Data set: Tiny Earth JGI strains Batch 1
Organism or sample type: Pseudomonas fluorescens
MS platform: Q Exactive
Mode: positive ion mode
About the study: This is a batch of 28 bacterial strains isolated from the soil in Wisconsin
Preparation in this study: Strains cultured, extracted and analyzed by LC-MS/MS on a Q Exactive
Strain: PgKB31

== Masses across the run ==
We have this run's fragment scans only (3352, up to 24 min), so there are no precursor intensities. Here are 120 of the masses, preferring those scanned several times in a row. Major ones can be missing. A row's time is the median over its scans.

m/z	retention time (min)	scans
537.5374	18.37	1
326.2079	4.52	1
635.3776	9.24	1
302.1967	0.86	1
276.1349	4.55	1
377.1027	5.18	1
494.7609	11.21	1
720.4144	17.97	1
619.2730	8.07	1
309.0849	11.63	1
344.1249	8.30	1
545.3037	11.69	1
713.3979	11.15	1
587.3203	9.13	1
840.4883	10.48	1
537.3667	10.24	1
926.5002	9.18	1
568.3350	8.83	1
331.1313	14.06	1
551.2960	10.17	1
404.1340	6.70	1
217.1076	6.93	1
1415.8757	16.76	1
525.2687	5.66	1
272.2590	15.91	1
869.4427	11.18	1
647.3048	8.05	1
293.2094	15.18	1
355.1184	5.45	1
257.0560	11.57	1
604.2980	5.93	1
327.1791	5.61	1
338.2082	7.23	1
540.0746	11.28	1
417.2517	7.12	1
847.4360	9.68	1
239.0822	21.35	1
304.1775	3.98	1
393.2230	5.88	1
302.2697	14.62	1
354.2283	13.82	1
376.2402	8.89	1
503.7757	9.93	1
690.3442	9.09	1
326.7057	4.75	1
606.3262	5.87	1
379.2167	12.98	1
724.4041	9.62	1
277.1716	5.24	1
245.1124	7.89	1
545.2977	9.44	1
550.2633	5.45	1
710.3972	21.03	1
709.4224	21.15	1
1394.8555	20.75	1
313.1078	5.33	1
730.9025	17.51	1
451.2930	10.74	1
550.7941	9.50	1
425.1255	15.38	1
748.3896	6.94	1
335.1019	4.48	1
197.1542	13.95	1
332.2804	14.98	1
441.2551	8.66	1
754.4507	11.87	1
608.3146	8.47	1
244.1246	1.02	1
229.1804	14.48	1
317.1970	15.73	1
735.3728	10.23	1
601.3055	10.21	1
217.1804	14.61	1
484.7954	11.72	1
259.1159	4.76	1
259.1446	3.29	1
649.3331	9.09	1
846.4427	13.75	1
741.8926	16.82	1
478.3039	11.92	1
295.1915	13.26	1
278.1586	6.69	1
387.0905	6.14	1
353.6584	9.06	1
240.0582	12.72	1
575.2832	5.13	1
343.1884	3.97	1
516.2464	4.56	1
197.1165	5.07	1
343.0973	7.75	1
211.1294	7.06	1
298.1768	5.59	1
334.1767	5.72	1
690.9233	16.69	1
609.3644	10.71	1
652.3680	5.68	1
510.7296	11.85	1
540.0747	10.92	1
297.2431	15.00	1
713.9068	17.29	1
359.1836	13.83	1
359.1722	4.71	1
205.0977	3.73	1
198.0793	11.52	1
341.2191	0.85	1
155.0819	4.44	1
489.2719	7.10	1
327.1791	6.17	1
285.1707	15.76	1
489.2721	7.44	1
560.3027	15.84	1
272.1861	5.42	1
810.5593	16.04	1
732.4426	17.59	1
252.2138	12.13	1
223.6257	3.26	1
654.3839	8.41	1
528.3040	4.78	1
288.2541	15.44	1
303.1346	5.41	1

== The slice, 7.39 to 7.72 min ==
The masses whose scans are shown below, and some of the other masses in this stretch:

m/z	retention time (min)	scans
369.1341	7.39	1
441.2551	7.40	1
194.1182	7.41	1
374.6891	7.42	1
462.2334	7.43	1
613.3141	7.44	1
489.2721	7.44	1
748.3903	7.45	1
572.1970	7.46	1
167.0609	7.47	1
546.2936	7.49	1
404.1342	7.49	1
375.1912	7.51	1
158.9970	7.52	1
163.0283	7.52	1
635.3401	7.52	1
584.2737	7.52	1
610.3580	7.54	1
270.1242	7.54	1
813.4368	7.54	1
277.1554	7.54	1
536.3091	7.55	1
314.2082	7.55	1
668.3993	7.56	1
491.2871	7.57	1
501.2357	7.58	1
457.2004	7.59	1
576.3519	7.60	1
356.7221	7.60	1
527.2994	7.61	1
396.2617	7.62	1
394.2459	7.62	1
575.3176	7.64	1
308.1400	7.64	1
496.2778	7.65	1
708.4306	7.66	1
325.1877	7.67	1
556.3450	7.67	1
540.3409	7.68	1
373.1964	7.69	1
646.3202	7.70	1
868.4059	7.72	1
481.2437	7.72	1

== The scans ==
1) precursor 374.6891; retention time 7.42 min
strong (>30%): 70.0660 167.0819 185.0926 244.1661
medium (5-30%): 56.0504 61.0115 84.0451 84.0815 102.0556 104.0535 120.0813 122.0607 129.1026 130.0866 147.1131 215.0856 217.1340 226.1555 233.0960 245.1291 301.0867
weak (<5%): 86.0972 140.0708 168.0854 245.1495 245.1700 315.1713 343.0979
By mass alone: 167.0819 C8H11N2O2+, 147.1131 C6H15N2O2+, 130.0866 C6H12NO2+, 129.1026 C6H13N2O+, 122.0607 C7H8NO+, 120.0813 C8H10N+, 102.0556 C4H8NO2+, 84.0815 C5H10N+, 84.0451 C4H6NO+. Often a marker: 84.0815 (lysine or pipecolate immonium); isomers are possible. No formula scored well. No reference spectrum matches.

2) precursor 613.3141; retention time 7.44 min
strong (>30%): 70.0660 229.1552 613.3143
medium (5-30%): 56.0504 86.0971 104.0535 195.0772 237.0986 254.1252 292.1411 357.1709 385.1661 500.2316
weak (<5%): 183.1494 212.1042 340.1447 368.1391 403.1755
Ion formula probably C26H45N8O7S+.
Peak assignments: m/z 613.3143 precursor; m/z 229.1552 C11H21N2O3+; m/z 183.1494 C10H19N2O+; m/z 104.0535 C4H10NS+; m/z 86.0971 C5H12N+; m/z 70.0660 C4H8N+; m/z 56.0504 C3H6N+

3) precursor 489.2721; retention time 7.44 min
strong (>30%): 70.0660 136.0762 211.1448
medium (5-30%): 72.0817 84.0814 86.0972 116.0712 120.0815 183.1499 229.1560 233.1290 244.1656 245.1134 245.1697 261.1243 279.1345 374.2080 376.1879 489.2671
Tentatively CC(C)CC(N)C(=O)N1CCCC1C(=O)NC(Cc1ccc(O)cc1)C(=O)N1CCCC1C(=O)O or a related isomer (C25H36N4O6, [M+H]+). Class: Polypeptides.
Peak assignments: m/z 489.2671 precursor; m/z 376.1879 C19H26N3O5+; m/z 374.2080 C20H28N3O4+; m/z 279.1345 C14H19N2O4+; m/z 261.1243 C14H17N2O3+; m/z 245.1134 C10H17N2O5+; m/z 244.1656 C11H22N3O3+; m/z 233.1290 C13H17N2O2+; m/z 229.1560 C11H21N2O3+; m/z 211.1448 C11H19N2O2+; m/z 183.1499 C10H19N2O+; m/z 136.0762 C8H10NO+; m/z 120.0815 C8H10N+; m/z 116.0712 C5H10NO2+; m/z 86.0972 C5H12N+; m/z 84.0814 C5H10N+; m/z 72.0817 C4H10N+; m/z 70.0660 C4H8N+

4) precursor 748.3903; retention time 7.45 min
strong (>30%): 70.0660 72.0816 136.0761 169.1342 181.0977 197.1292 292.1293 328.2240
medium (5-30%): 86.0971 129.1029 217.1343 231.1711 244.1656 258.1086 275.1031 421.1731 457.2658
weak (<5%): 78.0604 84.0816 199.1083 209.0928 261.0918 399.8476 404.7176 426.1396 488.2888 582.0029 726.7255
Tentatively CC(C)CC(NC(=O)C(NC(=O)C1CCCN1C(=O)C(CCC(=O)O)NC(=O)C(CCC(N)=O)NC(=O)C(N)Cc1ccc(O)cc1)C(C)C)C(=O)O or a related isomer (C35H53N7O11, [M+H]+). Class: Carboxylic acids and derivatives.
Peak assignments: m/z 457.2658 C20H41O11+; m/z 328.2240 C16H30N3O4+; m/z 275.1031 C14H15N2O4+; m/z 261.0918 C18H13O2+; m/z 258.1086 C10H16N3O5+; m/z 244.1656 C11H22N3O3+; m/z 231.1711 C11H23N2O3+; m/z 217.1343 C13H17N2O+; m/z 209.0928 C10H13N2O3+; m/z 199.1083 C9H15N2O3+; m/z 197.1292 C10H17N2O2+; m/z 181.0977 C9H13N2O2+; m/z 169.1342 C9H17N2O+; m/z 136.0761 C8H10NO+; m/z 129.1029 C6H13N2O+; m/z 86.0971 C5H12N+; m/z 72.0816 C4H10N+; m/z 70.0660 C4H8N+

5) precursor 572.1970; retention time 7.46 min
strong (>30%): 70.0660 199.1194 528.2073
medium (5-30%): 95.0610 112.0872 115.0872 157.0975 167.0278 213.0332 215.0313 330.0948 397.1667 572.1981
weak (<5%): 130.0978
Precursor loses CO2 to 528.2073. By mass alone: 157.0975 C7H13N2O2+, 115.0872 C5H11N2O+, 112.0872 C5H10N3+, 95.0610 C5H7N2+. No formula scored well. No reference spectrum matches.

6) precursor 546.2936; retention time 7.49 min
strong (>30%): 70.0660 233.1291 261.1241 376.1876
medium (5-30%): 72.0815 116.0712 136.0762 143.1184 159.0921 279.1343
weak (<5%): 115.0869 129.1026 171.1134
Tentatively CC(N)C(=O)NC(C(=O)N1CCCC1C(=O)NC(Cc1ccc(O)cc1)C(=O)N1CCCC1C(=O)O)C(C)C or a related isomer (C27H39N5O7, [M+H]+). Class: Polypeptides.
Peak assignments: m/z 376.1876 C19H26N3O5+; m/z 279.1343 C14H19N2O4+; m/z 261.1241 C14H17N2O3+; m/z 233.1291 C13H17N2O2+; m/z 171.1134 C8H15N2O2+; m/z 159.0921 C10H11N2+; m/z 143.1184 C7H15N2O+; m/z 136.0762 C8H10NO+; m/z 116.0712 C5H10NO2+; m/z 72.0815 C4H10N+; m/z 70.0660 C4H8N+
Candidates for C27H39N5O7 [M+H]+, with the chance of each: CC(N)C(=O)NC(C(=O)N1CCCC1C(=O)NC(Cc1ccc(O)cc1)C(=O)N1CCCC1C(=O)O)C(C)C 35%; not listed 65%

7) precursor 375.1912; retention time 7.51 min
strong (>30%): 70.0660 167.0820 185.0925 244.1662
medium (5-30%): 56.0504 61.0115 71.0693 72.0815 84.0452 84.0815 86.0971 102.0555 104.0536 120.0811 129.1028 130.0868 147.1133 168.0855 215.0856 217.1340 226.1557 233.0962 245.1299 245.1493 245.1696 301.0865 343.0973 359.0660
By mass alone: 167.0820 C8H11N2O2+, 147.1133 C6H15N2O2+, 130.0868 C6H12NO2+, 129.1028 C6H13N2O+, 120.0811 C8H10N+, 102.0555 C4H8NO2+, 86.0971 C5H12N+, 84.0815 C5H10N+, 84.0452 C4H6NO+, 72.0815 C4H10N+. Often a marker: 84.0815 (lysine or pipecolate immonium); isomers are possible. No formula scored well. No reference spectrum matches.

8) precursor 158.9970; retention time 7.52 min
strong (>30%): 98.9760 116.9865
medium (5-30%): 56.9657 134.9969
Reads as inorganic or metal-containing ion.

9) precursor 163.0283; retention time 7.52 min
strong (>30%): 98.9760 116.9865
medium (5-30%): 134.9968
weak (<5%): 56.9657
Reads as inorganic or metal-containing ion.

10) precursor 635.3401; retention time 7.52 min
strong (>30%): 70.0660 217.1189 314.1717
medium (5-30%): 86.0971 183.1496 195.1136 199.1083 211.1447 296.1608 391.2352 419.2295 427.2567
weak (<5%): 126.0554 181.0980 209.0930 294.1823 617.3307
Ion C30H47N6O9+, likely [M+H]+ of C30H46N6O9; structure open.
Peak assignments: m/z 427.2567 C20H35N4O6+; m/z 314.1717 C14H24N3O5+; m/z 296.1608 C14H22N3O4+; m/z 217.1189 C9H17N2O4+; m/z 211.1447 C11H19N2O2+; m/z 199.1083 C9H15N2O3+; m/z 195.1136 C10H15N2O2+; m/z 183.1496 C10H19N2O+; m/z 126.0554 C6H8NO2+; m/z 86.0971 C5H12N+; m/z 70.0660 C4H8N+
Candidates for C30H46N6O9 [M+H]+, with the chance of each: CC(C)CC(NC(=O)C1CCCN1C(=O)C1CCC(=O)N1)C(=O)N1CCCC1C(=O)N1CCCC1C(=O)NC(C(=O)O)C(C)O (in silico) 12%; not listed 88%

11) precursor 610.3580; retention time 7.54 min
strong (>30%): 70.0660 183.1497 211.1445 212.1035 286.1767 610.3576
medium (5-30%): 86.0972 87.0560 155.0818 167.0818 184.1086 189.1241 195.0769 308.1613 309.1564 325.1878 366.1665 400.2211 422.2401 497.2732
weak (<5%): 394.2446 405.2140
Tentatively CCC(C)C(N)C(=O)N1CCCC1C(=O)NC(CC(N)=O)C(=O)N1CCCC1C(=O)NC(C(=O)NCC(=O)O)C(C)CC or a related isomer (C28H47N7O8, [M+H]+).
Peak assignments: m/z 610.3576 precursor; m/z 497.2732 C22H37N6O7+; m/z 422.2401 C20H32N5O5+; m/z 405.2140 C20H29N4O5+; m/z 400.2211 C17H30N5O6+; m/z 366.1665 C17H24N3O6+; m/z 308.1613 C15H22N3O4+; m/z 286.1767 C13H24N3O4+; m/z 212.1035 C9H14N3O3+; m/z 211.1445 C11H19N2O2+; m/z 195.0769 C9H11N2O3+; m/z 189.1241 C8H17N2O3+; m/z 184.1086 C8H14N3O2+; m/z 183.1497 C10H19N2O+; m/z 167.0818 C8H11N2O2+; m/z 155.0818 C7H11N2O2+; m/z 87.0560 C3H7N2O+; m/z 86.0972 C5H12N+; m/z 70.0660 C4H8N+

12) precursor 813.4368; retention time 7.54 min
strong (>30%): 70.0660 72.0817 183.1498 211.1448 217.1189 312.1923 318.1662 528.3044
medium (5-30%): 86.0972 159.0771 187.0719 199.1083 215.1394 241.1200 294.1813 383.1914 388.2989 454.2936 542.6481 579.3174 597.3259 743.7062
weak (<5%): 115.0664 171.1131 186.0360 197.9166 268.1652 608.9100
Ion C36H61N8O13+, likely [M+H]+ of C36H60N8O13; structure open. A better scan would help confirm this.
Peak assignments: m/z 312.1923 C15H26N3O4+; m/z 294.1813 C13H22N6O2+•; m/z 217.1189 C9H17N2O4+; m/z 215.1394 C10H19N2O3+; m/z 211.1448 C11H19N2O2+; m/z 199.1083 C9H15N2O3+; m/z 187.0719 C7H11N2O4+; m/z 183.1498 C10H19N2O+; m/z 171.1131 C8H15N2O2+; m/z 159.0771 C6H11N2O3+; m/z 86.0972 C5H12N+; m/z 72.0817 C4H10N+; m/z 70.0660 C4H8N+

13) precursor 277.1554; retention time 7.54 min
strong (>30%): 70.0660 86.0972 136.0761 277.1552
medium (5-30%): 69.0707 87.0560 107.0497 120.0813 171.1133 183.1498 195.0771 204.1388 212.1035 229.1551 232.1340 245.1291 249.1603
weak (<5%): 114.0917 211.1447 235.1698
Ion C15H21N2O3+, likely [M+H]+ of C15H20N2O3; structure open. Class: Carboxylic acids and derivatives.
Peak assignments: m/z 277.1552 precursor; m/z 249.1603 C14H21N2O2+ (loss of CO); m/z 245.1291 C14H17N2O2+ (loss of CH4O); m/z 232.1340 C14H18NO2+ (loss of CH3NO); m/z 204.1388 C13H18NO+ (loss of C2H3NO2); m/z 195.0771 C9H11N2O3+ (loss of C6H10); m/z 171.1133 C8H15N2O2+; m/z 136.0761 C8H10NO+; m/z 120.0813 C8H10N+; m/z 114.0917 C6H12NO+; m/z 107.0497 C7H7O+; m/z 87.0560 C3H7N2O+; m/z 86.0972 C5H12N+; m/z 70.0660 C4H8N+; m/z 69.0707 C5H9+

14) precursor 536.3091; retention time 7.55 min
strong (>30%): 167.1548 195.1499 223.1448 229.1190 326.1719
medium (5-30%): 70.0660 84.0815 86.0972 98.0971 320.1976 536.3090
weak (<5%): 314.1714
Ion formula probably C26H42N5O7+.
Peak assignments: m/z 536.3090 precursor; m/z 326.1719 C15H24N3O5+; m/z 320.1976 C17H26N3O3+; m/z 229.1190 C10H17N2O4+; m/z 223.1448 C12H19N2O2+; m/z 195.1499 C11H19N2O+; m/z 167.1548 C10H19N2+; m/z 98.0971 C6H12N+; m/z 86.0972 C5H12N+; m/z 84.0815 C5H10N+; m/z 70.0660 C4H8N+

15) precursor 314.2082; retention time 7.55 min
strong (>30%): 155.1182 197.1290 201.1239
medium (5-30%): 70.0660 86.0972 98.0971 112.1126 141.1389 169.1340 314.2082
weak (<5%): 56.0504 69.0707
Ion formula C15H28N3O4+; adduct and structure open. Class: Carboxylic acids and derivatives. Possibly formed in the source.
Peak assignments: m/z 314.2082 precursor; m/z 201.1239 C9H17N2O3+; m/z 197.1290 C10H17N2O2+; m/z 169.1340 C9H17N2O+; m/z 155.1182 C8H15N2O+; m/z 141.1389 C8H17N2+; m/z 112.1126 C7H14N+; m/z 98.0971 C6H12N+; m/z 86.0972 C5H12N+; m/z 70.0660 C4H8N+; m/z 56.0504 C3H6N+

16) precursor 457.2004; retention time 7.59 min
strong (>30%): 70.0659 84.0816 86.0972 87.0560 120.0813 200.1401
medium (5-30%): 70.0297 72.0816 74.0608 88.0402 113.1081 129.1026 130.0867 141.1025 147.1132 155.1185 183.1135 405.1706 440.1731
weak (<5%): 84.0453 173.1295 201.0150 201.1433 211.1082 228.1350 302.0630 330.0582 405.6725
By mass alone: 155.1185 C8H15N2O+, 147.1132 C6H15N2O2+, 141.1025 C7H13N2O+, 130.0867 C6H12NO2+, 129.1026 C6H13N2O+, 120.0813 C8H10N+, 113.1081 C6H13N2+, 87.0560 C3H7N2O+, 86.0972 C5H12N+, 84.0816 C5H10N+. Often a marker: 120.0813 (phenylalanine immonium), 86.0972 (leucine or isoleucine immonium), 84.0816 (lysine or pipecolate immonium); isomers are possible. Tentative formulas, best first: C24H30ClN4O3+ 0.10. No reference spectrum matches.

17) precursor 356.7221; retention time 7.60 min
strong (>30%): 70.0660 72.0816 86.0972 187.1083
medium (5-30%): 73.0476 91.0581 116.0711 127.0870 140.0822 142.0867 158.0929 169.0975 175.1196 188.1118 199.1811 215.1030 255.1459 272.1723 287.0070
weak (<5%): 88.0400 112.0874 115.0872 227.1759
By mass alone: 142.0867 C7H12NO2+, 140.0822 C6H10N3O+, 127.0870 C6H11N2O+, 116.0711 C5H10NO2+, 86.0972 C5H12N+. Often a marker: 86.0972 (leucine or isoleucine immonium); isomers are possible. No formula scored well. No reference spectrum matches.

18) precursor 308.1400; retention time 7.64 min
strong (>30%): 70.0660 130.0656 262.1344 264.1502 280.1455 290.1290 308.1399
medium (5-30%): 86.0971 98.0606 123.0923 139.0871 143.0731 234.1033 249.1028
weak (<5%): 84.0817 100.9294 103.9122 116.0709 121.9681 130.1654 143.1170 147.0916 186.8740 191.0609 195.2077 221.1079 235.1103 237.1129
Ion formula C18H18N3O2+; adduct and structure open.
Peak assignments: m/z 308.1399 precursor; m/z 290.1290 C18H16N3O+ (loss of H2O); m/z 280.1455 C17H18N3O+ (loss of CO); m/z 264.1502 C17H18N3+ (loss of CO2); m/z 262.1344 C17H16N3+ (loss of CH2O2); m/z 249.1028 C16H13N2O+ (loss of C2H5NO); m/z 234.1033 C15H12N3+ (loss of C3H6O2); m/z 221.1079 C15H13N2+ (loss of C3H5NO2); m/z 147.0916 C9H11N2+; m/z 139.0871 C7H11N2O+; m/z 130.0656 C9H8N+; m/z 123.0923 C7H11N2+; m/z 116.0709 C5H10NO2+; m/z 98.0606 C5H8NO+; m/z 70.0660 C4H8N+

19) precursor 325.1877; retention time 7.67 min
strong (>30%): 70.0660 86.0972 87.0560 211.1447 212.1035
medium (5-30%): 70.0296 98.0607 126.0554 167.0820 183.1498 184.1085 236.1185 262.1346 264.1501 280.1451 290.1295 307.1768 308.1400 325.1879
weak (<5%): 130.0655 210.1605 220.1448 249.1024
Ion C15H25N4O4+, likely [M+H]+ of C15H24N4O4; structure open. Class: Carboxylic acids and derivatives.
Peak assignments: m/z 325.1879 precursor; m/z 307.1768 C15H23N4O3+ (loss of H2O); m/z 236.1185 C15H14N3+; m/z 212.1035 C9H14N3O3+; m/z 211.1447 C11H19N2O2+; m/z 184.1085 C8H14N3O2+; m/z 183.1498 C10H19N2O+; m/z 167.0820 C8H11N2O2+; m/z 126.0554 C6H8NO2+; m/z 98.0607 C5H8NO+; m/z 87.0560 C3H7N2O+; m/z 86.0972 C5H12N+; m/z 70.0660 C4H8N+; m/z 70.0296 C3H4NO+

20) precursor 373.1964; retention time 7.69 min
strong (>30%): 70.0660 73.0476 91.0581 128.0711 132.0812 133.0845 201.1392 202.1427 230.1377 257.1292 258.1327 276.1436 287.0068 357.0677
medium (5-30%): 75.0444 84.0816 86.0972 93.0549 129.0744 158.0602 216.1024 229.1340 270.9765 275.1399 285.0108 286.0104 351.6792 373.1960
By mass alone: 158.0602 C10H8NO+, 132.0812 C9H10N+, 128.0711 C6H10NO2+, 93.0549 C3H9O3+, 86.0972 C5H12N+, 84.0816 C5H10N+, 75.0444 C3H7O2+. Often a marker: 84.0816 (lysine or pipecolate immonium); isomers are possible. No formula scored well. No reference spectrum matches.

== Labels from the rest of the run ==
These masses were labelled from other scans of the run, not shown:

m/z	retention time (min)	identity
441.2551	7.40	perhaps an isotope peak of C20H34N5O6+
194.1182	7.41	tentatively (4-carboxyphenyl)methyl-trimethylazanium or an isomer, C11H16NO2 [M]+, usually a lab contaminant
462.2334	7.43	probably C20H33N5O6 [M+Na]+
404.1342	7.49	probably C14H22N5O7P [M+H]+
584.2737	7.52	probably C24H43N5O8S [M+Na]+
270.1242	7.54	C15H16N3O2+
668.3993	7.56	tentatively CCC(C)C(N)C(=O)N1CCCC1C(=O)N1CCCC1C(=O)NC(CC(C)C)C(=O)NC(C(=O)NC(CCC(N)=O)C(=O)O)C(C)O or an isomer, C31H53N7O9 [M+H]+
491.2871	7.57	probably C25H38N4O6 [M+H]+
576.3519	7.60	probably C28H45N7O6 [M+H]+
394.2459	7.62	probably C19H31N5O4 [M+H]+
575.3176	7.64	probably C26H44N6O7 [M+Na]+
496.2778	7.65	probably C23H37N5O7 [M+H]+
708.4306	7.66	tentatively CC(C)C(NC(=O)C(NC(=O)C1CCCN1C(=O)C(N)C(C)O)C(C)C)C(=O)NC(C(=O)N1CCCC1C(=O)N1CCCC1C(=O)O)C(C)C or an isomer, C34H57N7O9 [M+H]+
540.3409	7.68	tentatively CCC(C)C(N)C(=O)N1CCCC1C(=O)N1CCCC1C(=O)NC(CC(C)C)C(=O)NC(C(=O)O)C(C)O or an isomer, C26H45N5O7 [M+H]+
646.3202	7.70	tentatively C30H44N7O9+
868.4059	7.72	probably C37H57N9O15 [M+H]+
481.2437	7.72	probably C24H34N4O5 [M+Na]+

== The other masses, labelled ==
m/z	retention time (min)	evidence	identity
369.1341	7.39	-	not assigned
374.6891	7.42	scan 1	not assigned
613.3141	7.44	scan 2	tentatively C26H45N8O7S+
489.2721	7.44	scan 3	tentatively CC(C)CC(N)C(=O)N1CCCC1C(=O)NC(Cc1ccc(O)cc1)C(=O)N1CCCC1C(=O)O or an isomer, C25H36N4O6 [M+H]+
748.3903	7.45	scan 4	tentatively CC(C)CC(NC(=O)C(NC(=O)C1CCCN1C(=O)C(CCC(=O)O)NC(=O)C(CCC(N)=O)NC(=O)C(N)Cc1ccc(O)cc1)C(C)C)C(=O)O or an isomer, C35H53N7O11 [M+H]+
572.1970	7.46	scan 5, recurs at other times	not assigned (perhaps background, or a peak's tail)
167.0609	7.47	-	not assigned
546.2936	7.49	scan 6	tentatively CC(N)C(=O)NC(C(=O)N1CCCC1C(=O)NC(Cc1ccc(O)cc1)C(=O)N1CCCC1C(=O)O)C(C)C or an isomer, C27H39N5O7 [M+H]+
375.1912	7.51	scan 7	not assigned
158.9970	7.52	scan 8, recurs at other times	probably an inorganic or metal-containing ion (perhaps background, or a peak's tail)
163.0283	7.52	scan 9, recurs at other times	probably an inorganic or metal-containing ion (perhaps background, or a peak's tail)
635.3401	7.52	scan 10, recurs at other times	probably C30H46N6O9 [M+H]+ (perhaps background, or a peak's tail)
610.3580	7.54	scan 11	tentatively CCC(C)C(N)C(=O)N1CCCC1C(=O)NC(CC(N)=O)C(=O)N1CCCC1C(=O)NC(C(=O)NCC(=O)O)C(C)CC or an isomer, C28H47N7O8 [M+H]+
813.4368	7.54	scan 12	probably C36H60N8O13 [M+H]+
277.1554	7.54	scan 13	probably C15H20N2O3 [M+H]+
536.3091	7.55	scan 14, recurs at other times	tentatively C26H42N5O7+ (perhaps background, or a peak's tail)
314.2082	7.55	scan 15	C15H28N3O4+
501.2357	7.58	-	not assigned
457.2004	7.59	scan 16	not assigned
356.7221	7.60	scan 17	not assigned
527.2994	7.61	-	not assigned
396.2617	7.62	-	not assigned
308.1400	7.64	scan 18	C18H18N3O2+
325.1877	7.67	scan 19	probably C15H24N4O4 [M+H]+
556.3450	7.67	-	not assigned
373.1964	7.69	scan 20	not assigned